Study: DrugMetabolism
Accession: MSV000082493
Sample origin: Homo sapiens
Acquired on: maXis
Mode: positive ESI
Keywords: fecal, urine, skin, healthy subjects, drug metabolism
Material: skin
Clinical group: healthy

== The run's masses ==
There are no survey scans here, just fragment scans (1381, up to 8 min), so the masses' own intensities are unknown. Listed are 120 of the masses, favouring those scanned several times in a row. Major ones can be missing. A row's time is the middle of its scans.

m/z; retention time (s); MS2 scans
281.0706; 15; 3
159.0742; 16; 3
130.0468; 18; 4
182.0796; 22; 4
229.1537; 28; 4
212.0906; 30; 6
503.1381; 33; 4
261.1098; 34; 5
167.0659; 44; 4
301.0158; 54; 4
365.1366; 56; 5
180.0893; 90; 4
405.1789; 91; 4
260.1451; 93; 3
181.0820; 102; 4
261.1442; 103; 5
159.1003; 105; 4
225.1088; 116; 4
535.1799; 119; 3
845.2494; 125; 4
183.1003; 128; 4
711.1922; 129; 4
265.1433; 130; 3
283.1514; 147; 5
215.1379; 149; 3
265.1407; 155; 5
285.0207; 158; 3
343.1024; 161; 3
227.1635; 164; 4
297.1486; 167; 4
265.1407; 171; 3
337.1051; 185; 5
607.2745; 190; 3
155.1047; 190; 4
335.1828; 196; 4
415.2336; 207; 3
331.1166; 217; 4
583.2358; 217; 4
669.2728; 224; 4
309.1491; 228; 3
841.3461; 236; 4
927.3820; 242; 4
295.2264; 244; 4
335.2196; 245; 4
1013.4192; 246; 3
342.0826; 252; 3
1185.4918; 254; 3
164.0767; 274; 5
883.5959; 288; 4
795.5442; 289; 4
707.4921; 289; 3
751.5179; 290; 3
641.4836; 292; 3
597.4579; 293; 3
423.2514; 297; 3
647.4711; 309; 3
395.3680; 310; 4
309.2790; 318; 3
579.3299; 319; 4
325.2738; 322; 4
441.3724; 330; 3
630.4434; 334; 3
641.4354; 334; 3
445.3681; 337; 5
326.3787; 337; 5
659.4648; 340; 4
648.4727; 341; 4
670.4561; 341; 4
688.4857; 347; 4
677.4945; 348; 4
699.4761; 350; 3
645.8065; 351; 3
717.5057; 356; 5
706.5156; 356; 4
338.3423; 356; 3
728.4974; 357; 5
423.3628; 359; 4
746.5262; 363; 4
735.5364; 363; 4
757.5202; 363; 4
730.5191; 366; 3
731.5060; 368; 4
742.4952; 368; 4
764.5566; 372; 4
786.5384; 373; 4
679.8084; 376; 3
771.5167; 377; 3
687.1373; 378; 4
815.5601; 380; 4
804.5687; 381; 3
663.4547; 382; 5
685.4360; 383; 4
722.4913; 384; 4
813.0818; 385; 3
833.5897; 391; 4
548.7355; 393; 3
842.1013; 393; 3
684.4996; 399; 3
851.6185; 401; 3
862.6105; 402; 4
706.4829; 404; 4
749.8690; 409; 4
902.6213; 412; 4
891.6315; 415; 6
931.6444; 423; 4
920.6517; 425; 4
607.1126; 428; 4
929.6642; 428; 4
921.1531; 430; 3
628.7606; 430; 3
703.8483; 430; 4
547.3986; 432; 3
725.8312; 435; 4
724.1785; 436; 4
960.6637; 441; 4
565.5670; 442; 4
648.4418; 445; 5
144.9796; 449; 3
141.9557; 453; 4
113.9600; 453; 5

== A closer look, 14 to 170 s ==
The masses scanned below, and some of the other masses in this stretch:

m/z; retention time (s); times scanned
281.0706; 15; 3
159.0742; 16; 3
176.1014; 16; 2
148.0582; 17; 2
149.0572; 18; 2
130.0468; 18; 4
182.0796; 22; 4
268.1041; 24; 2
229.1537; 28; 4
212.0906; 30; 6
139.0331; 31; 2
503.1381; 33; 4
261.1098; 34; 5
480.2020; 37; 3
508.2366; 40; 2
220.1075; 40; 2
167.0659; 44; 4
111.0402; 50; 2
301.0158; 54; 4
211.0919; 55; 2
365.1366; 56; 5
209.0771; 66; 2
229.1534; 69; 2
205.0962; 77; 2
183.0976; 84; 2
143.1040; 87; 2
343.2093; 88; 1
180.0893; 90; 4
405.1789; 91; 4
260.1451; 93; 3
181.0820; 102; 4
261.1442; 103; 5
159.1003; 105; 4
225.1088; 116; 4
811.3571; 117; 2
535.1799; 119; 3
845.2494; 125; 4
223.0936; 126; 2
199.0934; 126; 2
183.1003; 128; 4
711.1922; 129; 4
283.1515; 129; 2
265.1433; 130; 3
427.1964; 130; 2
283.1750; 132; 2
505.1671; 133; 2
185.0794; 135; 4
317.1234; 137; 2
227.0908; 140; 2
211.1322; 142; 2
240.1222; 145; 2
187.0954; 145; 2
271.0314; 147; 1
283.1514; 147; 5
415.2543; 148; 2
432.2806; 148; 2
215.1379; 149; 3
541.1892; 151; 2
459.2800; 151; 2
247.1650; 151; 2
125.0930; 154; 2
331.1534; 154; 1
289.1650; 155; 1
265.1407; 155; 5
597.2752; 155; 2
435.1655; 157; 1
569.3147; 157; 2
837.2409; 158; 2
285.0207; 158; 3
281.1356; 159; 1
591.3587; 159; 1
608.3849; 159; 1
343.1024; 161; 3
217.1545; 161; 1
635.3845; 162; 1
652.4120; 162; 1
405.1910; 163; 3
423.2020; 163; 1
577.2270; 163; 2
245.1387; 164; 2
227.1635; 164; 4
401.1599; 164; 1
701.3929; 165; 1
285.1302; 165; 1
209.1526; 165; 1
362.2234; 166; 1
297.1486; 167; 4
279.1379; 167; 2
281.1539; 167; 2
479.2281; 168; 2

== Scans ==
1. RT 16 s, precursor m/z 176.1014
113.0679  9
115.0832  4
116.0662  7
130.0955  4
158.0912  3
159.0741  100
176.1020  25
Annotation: Putatively Citrulline (C6H13N3O3, [M+H]+): C(N)(=O)NCCCC(N)C(=O)O.
Peaks:
  176.1020: precursor
  159.0741: C6H11N2O3+ (loss of NH3)
  130.0955: C5H12N3O+ (loss of CH2O2)

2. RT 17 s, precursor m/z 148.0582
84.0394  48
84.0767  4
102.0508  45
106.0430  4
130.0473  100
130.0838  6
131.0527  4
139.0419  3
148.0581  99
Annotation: Ion formula C3H11NNaO4+; adduct and structure open. This ion alone may not settle the call.
Peaks:
  148.0581: precursor
  130.0473: C3H9NNaO3+ (loss of H2O)

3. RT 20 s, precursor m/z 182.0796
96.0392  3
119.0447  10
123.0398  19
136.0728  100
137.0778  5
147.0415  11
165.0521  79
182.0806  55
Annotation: Putatively Tyrosine (C9H11NO3, [M+H]+): NC(Cc1ccc(O)cc1)C(=O)O.
Peaks:
  182.0806: precursor
  165.0521: C9H9O3+ (loss of NH3)

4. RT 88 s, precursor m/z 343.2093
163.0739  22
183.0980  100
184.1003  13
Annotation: Ion formula C16H32NaO6+; adduct and structure open.
Peaks:
  183.0980: C8H16NaO3+ (loss of C8H16O3)

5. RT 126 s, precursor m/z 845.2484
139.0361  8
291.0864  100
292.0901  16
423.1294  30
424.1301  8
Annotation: Ion formula C40H45O20+; adduct and structure open.
Peaks:
  291.0864: C15H15O6+

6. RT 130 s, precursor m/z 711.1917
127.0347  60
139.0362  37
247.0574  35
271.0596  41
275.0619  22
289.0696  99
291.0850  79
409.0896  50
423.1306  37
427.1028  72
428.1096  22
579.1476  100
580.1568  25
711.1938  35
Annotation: Likely formula C35H34O16 ([M+H]+, ion C35H35O16+). Class: Flavonoids.
Peaks:
  711.1938: precursor
  579.1476: C30H27O12+ (loss of C5H8O4)
  409.0896: C22H17O8+
  291.0850: C15H15O6+
  289.0696: C15H13O6+
  275.0619: C7H15O11+
  271.0596: C15H11O5+
  247.0574: C13H11O5+
Ranked candidates for C35H34O16 [M+H]+:
  Oc1cc(O)c2c(c1)OC(c1ccc(O)c(O)c1)C(OC1OCC(O)C(O)C1O)C2c1c(O)cc(O)c2c1OC(c1ccc(O)c(O)c1)C(O)C2 (in silico) 0.09
  Oc1cc(O)c2c(c1)OC(c1ccc(O)c(O)c1)C(O)C2c1c(OC2OCC(O)C(O)C2O)cc(O)c2c1OC(c1ccc(O)c(O)c1)C(O)C2 0.07
  not listed 0.84

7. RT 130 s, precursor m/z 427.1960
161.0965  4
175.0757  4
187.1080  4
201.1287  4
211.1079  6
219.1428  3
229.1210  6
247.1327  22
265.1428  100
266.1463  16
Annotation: Likely formula C21H30O9 ([M+H]+, ion C21H31O9+).
Peaks:
  265.1428: C15H21O4+ (loss of C6H10O5)
  247.1327: C15H19O3+ (loss of C6H12O6)
  229.1210: C15H17O2+ (loss of C6H14O7)
  161.0965: C11H13O+

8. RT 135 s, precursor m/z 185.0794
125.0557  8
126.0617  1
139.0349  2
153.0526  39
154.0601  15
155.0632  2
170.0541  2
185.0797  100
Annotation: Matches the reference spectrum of 3,4,5-Trimethoxyphenol. Formula C9H12O4, ion [M+H]+, structure COc1cc(O)cc(OC)c1OC.
Peaks:
  185.0797: precursor
  153.0526: C8H9O3+ (loss of CH4O)

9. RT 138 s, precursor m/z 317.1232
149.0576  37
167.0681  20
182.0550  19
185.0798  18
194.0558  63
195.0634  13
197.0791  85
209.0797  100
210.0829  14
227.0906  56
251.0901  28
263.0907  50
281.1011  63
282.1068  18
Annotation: Likely formula C14H20O8 ([M+H]+, ion C14H21O8+).
Peaks:
  281.1011: C14H17O6+ (loss of 2 H2O)
  263.0907: C14H15O5+ (loss of 3 H2O)
  251.0901: C13H15O5+
  227.0906: C11H15O5+ (loss of C3H6O3)
  209.0797: C11H13O4+ (loss of C3H8O4)
  197.0791: C10H13O4+ (loss of C4H8O4)
  195.0634: C10H11O4+ (loss of C4H10O4)
  185.0798: C9H13O4+ (loss of C5H8O4)
  167.0681: C9H11O3+ (loss of C5H10O5)
  149.0576: C9H9O2+ (loss of C5H12O6)

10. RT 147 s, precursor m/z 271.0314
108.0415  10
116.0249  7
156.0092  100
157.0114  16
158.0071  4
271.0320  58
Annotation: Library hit: sulfamethizole; C9H10N4O2S2; [M+H]+; Cc1nnc(NS(=O)(=O)c2ccc(N)cc2)s1.
Peaks:
  271.0320: precursor
  158.0071: C6H8NS2+ (loss of C3H3N3O2)

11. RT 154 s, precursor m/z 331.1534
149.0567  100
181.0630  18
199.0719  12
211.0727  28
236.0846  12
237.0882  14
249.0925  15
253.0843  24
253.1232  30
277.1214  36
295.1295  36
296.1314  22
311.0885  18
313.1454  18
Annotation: Best ion formula, uncertain: C19H23O5+.
Peaks:
  313.1454: C19H21O4+ (loss of H2O)
  295.1295: C19H19O3+ (loss of 2 H2O)
  277.1214: C19H17O2+ (loss of 3 H2O)
  253.1232: C17H17O2+ (loss of C2H6O3)
  253.0843: C16H13O3+
  249.0925: C17H13O2+
  237.0882: C16H13O2+
  211.0727: C14H11O2+ (loss of C5H12O3)
  181.0630: C13H9O+ (loss of C6H14O4)

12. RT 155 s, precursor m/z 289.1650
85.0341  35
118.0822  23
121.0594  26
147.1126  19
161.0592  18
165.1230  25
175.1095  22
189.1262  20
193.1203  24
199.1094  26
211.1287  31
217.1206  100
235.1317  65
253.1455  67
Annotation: Likely formula C14H24O6 ([M+H]+, ion C14H25O6+).

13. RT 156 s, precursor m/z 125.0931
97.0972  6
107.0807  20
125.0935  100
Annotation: Best ion formula, uncertain: C6H14NaO+. A better scan would help confirm this.

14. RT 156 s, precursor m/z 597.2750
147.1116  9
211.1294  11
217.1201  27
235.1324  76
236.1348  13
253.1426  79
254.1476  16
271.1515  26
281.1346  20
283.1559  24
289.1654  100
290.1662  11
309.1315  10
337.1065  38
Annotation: Likely formula C26H44O15 ([M+H]+, ion C26H45O15+).
Peaks:
  309.1315: C16H21O6+
  289.1654: C14H25O6+
  281.1346: C15H21O5+
  271.1515: C14H23O5+
  253.1426: C14H21O4+
  235.1324: C14H19O3+
  217.1201: C14H17O2+

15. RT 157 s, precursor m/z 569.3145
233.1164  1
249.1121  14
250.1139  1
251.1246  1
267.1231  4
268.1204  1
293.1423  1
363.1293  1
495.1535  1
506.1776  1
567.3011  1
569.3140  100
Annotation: [M+Na]+ of C24H50O13, probably dodecaethylene glycol, OCCOCCOCCOCCOCCOCCOCCOCCOCCOCCOCCOCCO. This ion alone may not settle the call.
Peaks:
  569.3140: precursor
  267.1231: C14H19O5+
  249.1121: C14H17O4+
  233.1164: C14H17O3+

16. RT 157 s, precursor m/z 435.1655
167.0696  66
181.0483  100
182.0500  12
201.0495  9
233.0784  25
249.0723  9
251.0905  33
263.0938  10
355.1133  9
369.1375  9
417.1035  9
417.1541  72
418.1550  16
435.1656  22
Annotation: [M+H]+ of C22H26O9; best candidate, uncertain: Ciwujiatone, COc1cc(C(=O)C2COC(c3cc(OC)c(O)c(OC)c3)C2CO)cc(OC)c1O.
Peaks:
  417.1541: C22H25O8+ (loss of H2O)
  355.1133: C20H19O6+
  251.0905: C13H15O5+ (loss of C9H12O4)
  249.0723: C13H13O5+ (loss of C9H14O4)
  233.0784: C13H13O4+
  181.0483: C9H9O4+
  167.0696: C9H11O3+
Ranked candidates for C22H26O9 [M+H]+:
  Ciwujiatone, COc1cc(C(=O)C2COC(c3cc(OC)c(O)c(OC)c3)C2CO)cc(OC)c1O 0.56
  not listed 0.44

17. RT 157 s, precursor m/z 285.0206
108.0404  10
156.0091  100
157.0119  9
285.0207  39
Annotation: [M+H]+ of C10H9ClN4O2S: Sulfachloropyridazine, Nc1ccc(S(=O)(=O)Nc2ccc(Cl)nn2)cc1. Class: Benzene and substituted derivatives.
Ranked candidates for C10H9ClN4O2S [M+H]+:
  Sulfachloropyridazine, Nc1ccc(S(=O)(=O)Nc2ccc(Cl)nn2)cc1 0.91
  Sulfaclozine, Nc1ccc(S(=O)(=O)Nc2cncc(Cl)n2)cc1 0.04
  not listed 0.05

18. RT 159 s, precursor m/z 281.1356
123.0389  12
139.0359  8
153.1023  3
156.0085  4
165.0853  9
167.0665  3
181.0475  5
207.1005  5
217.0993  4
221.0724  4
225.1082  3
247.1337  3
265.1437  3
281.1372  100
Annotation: Best ion formula, uncertain: C15H21O5+. A better scan would help confirm this.

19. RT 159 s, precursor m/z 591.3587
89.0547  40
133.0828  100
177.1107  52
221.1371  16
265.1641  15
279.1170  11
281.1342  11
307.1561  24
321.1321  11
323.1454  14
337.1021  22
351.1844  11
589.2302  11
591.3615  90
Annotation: Best ion formula, uncertain: C26H55O14+.

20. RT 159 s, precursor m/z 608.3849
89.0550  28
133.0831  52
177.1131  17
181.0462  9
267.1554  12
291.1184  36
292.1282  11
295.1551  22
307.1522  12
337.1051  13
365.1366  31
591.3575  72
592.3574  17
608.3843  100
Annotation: Ion formula C26H58NO14+; adduct and structure open. A better scan would help confirm this.

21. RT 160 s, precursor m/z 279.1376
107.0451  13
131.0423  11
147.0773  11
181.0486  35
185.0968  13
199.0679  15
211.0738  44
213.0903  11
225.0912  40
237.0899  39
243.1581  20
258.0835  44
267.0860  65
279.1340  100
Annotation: Ion formula C19H19O2+; adduct and structure open. A better scan would help confirm this.

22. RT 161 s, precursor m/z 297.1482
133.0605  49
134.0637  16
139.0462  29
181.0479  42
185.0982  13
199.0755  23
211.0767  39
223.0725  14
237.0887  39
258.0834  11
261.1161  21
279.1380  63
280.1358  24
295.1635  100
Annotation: Neutral losses: H2O to 279.1380. Formula: undetermined. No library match.

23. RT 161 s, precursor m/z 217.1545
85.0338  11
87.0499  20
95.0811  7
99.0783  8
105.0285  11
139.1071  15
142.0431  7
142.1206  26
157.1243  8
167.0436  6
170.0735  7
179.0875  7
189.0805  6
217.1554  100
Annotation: Best ion formula, uncertain: C10H21N2O3+. A better scan would help confirm this.

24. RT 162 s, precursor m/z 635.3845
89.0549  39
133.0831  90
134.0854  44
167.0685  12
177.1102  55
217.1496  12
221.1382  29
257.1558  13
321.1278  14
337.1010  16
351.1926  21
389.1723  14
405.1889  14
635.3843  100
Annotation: Best ion formula, uncertain: C28H59O15+. A better scan would help confirm this. Some main peaks are unassigned, so the spectrum may be mixed.

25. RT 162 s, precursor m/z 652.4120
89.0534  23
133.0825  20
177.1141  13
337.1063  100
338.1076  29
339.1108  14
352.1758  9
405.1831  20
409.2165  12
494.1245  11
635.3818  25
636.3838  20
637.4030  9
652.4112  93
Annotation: Best ion formula, uncertain: C28H62NO15+. A better scan would help confirm this.

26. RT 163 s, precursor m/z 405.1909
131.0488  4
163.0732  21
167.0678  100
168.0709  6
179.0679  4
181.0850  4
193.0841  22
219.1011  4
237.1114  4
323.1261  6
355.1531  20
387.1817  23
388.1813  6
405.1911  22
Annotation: Ion formula C22H29O7+; adduct and structure open.
Peaks:
  405.1911: precursor
  387.1817: C22H27O6+ (loss of H2O)
  355.1531: C21H23O5+
  323.1261: C20H19O4+
  193.0841: C11H13O3+
  181.0850: C10H13O3+
  179.0679: C10H11O3+
  167.0678: C9H11O3+
  163.0732: C10H11O2+
  131.0488: C9H7O+

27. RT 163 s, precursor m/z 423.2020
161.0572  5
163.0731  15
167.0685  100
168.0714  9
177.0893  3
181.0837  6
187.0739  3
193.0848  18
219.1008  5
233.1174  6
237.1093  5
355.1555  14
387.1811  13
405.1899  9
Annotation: [M+H]+ of C22H30O8; best candidate, uncertain: 5,5'-Dimethoxysecoisolariciresinol, COc1cc(CC(CO)C(CO)Cc2cc(OC)c(O)c(OC)c2)cc(OC)c1O.
Peaks:
  405.1899: C22H29O7+ (loss of H2O)
  387.1811: C22H27O6+ (loss of 2 H2O)
  355.1555: C21H23O5+
  237.1093: C13H17O4+ (loss of C9H14O4)
  233.1174: C14H17O3+ (loss of C8H14O5)
  219.1008: C13H15O3+
  193.0848: C11H13O3+
  181.0837: C10H13O3+
  167.0685: C9H11O3+
  163.0731: C10H11O2+
Ranked candidates for C22H30O8 [M+H]+:
  5,5'-Dimethoxysecoisolariciresinol, COc1cc(CC(CO)C(CO)Cc2cc(OC)c(O)c(OC)c2)cc(OC)c1O 0.58
  not listed 0.42

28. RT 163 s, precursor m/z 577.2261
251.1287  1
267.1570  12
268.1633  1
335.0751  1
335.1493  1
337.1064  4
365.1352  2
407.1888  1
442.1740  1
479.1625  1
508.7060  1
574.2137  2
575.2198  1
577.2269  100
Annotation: Likely formula C27H38O12 ([M+Na]+, ion C27H38NaO12+). Class: Lignan glycosides. This ion alone may not settle the call.
Peaks:
  365.1352: C20H22NaO5+
  335.1493: C18H23O6+
  251.1287: C14H19O4+

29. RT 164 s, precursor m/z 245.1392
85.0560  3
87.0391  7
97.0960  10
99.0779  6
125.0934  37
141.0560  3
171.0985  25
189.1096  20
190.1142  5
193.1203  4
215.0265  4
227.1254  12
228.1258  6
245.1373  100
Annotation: Best ion formula, uncertain: C12H21O5+.

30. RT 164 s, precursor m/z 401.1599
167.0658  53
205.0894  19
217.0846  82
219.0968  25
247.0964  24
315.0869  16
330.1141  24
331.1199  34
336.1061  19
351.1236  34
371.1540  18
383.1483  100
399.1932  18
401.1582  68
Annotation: Ion formula C22H25O7+; adduct and structure open.

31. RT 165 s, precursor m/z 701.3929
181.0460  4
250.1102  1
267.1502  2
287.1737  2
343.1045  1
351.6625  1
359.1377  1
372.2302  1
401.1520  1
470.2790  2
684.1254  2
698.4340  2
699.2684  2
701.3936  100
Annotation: Best ion formula, uncertain: C30H62NaO16+. This ion alone may not settle the call.

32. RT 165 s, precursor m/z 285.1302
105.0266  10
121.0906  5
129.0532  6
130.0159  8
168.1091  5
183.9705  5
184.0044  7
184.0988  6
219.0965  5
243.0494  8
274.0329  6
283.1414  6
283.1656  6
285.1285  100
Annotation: Ion formula C12H22NaO6+; adduct and structure open. This ion alone may not settle the call.

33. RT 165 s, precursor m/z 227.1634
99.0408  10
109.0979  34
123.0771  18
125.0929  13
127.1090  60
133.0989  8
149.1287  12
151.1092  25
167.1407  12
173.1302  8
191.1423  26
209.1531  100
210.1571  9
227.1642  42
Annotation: Ion formula C13H23O3+; adduct and structure open. A better scan would help confirm this.

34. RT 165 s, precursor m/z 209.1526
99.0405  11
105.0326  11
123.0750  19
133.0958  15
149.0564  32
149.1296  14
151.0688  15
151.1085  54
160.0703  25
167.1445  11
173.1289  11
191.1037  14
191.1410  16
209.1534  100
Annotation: Ion formula C13H21O2+; adduct and structure open. A better scan would help confirm this. Some main peaks are unassigned, so the spectrum may be mixed.

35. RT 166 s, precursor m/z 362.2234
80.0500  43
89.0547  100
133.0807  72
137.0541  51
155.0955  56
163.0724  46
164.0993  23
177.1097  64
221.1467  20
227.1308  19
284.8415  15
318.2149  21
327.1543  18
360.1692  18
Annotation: By mass alone: 80.0500 C5H6N+. Formula: undetermined. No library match.

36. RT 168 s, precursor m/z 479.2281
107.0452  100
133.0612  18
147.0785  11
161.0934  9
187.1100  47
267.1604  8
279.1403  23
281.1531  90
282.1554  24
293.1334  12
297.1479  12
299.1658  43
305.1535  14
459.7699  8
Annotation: Ion formula C25H35O9+; adduct and structure open.
Peaks:
  297.1479: C19H21O3+ (loss of C6H14O6)
  281.1531: C19H21O2+ (loss of C6H14O7)
  279.1403: C12H23O7+
  267.1604: C15H23O4+
  187.1100: C13H15O+
  147.0785: C10H11O+

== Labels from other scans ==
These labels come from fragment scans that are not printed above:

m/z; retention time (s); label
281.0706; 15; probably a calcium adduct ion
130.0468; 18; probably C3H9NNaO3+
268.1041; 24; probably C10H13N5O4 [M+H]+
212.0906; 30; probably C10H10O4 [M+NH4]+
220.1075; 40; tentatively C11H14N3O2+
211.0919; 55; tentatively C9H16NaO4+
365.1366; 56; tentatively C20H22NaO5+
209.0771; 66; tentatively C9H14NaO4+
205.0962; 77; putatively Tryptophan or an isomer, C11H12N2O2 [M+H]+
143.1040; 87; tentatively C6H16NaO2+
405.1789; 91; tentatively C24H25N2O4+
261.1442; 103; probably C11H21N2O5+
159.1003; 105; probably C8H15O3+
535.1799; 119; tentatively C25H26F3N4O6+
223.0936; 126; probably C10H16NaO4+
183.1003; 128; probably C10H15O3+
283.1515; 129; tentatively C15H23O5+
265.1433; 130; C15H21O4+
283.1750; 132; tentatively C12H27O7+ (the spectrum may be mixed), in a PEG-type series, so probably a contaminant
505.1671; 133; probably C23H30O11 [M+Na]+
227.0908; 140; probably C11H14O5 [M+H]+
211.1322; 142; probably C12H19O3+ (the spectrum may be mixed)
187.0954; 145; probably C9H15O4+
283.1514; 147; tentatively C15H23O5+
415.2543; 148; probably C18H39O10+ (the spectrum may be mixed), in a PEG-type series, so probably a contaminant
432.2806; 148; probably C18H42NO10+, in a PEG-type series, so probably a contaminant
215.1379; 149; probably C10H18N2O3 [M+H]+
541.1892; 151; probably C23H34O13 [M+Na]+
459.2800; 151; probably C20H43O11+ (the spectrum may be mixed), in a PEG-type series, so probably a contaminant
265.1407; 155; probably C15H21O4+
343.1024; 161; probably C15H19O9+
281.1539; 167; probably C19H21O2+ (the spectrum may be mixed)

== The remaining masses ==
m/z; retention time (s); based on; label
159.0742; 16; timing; probably [M+H-NH3]+ of the molecule that gives 176.1014 (putatively Citrulline)
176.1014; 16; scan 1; putatively Citrulline, C6H13N3O3 [M+H]+
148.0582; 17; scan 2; probably C3H11NNaO4+
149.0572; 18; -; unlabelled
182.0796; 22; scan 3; putatively Tyrosine, C9H11NO3 [M+H]+
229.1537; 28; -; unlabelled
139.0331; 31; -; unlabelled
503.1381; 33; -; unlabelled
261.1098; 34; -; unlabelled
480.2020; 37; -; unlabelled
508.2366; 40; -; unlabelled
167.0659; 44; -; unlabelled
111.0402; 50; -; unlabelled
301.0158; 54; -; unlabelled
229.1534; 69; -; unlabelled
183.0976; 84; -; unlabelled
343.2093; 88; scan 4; C16H32NaO6+
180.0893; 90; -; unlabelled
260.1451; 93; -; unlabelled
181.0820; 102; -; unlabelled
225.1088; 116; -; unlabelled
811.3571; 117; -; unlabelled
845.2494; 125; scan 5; C40H45O20+
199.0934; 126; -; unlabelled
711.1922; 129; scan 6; probably C35H34O16 [M+H]+
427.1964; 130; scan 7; probably C21H30O9 [M+H]+
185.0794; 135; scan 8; putatively 3,4,5-Trimethoxyphenol, C9H12O4 [M+H]+
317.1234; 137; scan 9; probably C14H20O8 [M+H]+
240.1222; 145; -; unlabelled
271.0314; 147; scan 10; putatively sulfamethizole, C9H10N4O2S2 [M+H]+, often an added standard
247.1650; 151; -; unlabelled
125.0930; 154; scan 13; tentatively C6H14NaO+
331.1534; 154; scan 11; tentatively C19H23O5+
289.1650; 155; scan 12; probably C14H24O6 [M+H]+
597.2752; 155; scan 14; probably C26H44O15 [M+H]+
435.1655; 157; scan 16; tentatively Ciwujiatone, C22H26O9 [M+H]+
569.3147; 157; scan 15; likely dodecaethylene glycol, C24H50O13 [M+Na]+, usually a lab contaminant
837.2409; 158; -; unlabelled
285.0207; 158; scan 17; Sulfachloropyridazine, C10H9ClN4O2S [M+H]+, often an added standard
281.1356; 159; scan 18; tentatively C15H21O5+
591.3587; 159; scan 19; tentatively C26H55O14+
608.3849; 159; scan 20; probably C26H58NO14+
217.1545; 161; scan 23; tentatively C10H21N2O3+
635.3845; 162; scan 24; tentatively C28H59O15+ (the spectrum may be mixed)
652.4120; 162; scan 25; tentatively C28H62NO15+
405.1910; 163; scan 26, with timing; probably [M+H-H2O]+ of the molecule that gives 423.2020 (tentatively 5,5'-Dimethoxysecoisolariciresinol)
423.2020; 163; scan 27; tentatively 5,5'-Dimethoxysecoisolariciresinol, C22H30O8 [M+H]+
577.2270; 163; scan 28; probably C27H38O12 [M+Na]+
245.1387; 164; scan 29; tentatively C12H21O5+
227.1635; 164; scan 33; probably C13H23O3+
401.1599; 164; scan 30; probably C22H25O7+
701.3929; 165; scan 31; tentatively C30H62NaO16+
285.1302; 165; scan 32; probably C12H22NaO6+
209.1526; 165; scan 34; probably C13H21O2+ (the spectrum may be mixed)
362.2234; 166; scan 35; unlabelled
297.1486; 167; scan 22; unlabelled
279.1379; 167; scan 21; probably C19H19O2+
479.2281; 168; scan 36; C25H35O9+

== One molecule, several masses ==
- At 16 s, 2 masses probably come from one molecule, putatively Citrulline (C6H13N3O3): 176.1014 [M+H]+ and 159.0742 [M+H-NH3]+.
- At 163 s, 2 masses probably come from one molecule, tentatively 5,5'-Dimethoxysecoisolariciresinol (C22H30O8): 423.2020 [M+H]+ and 405.1910 [M+H-H2O]+.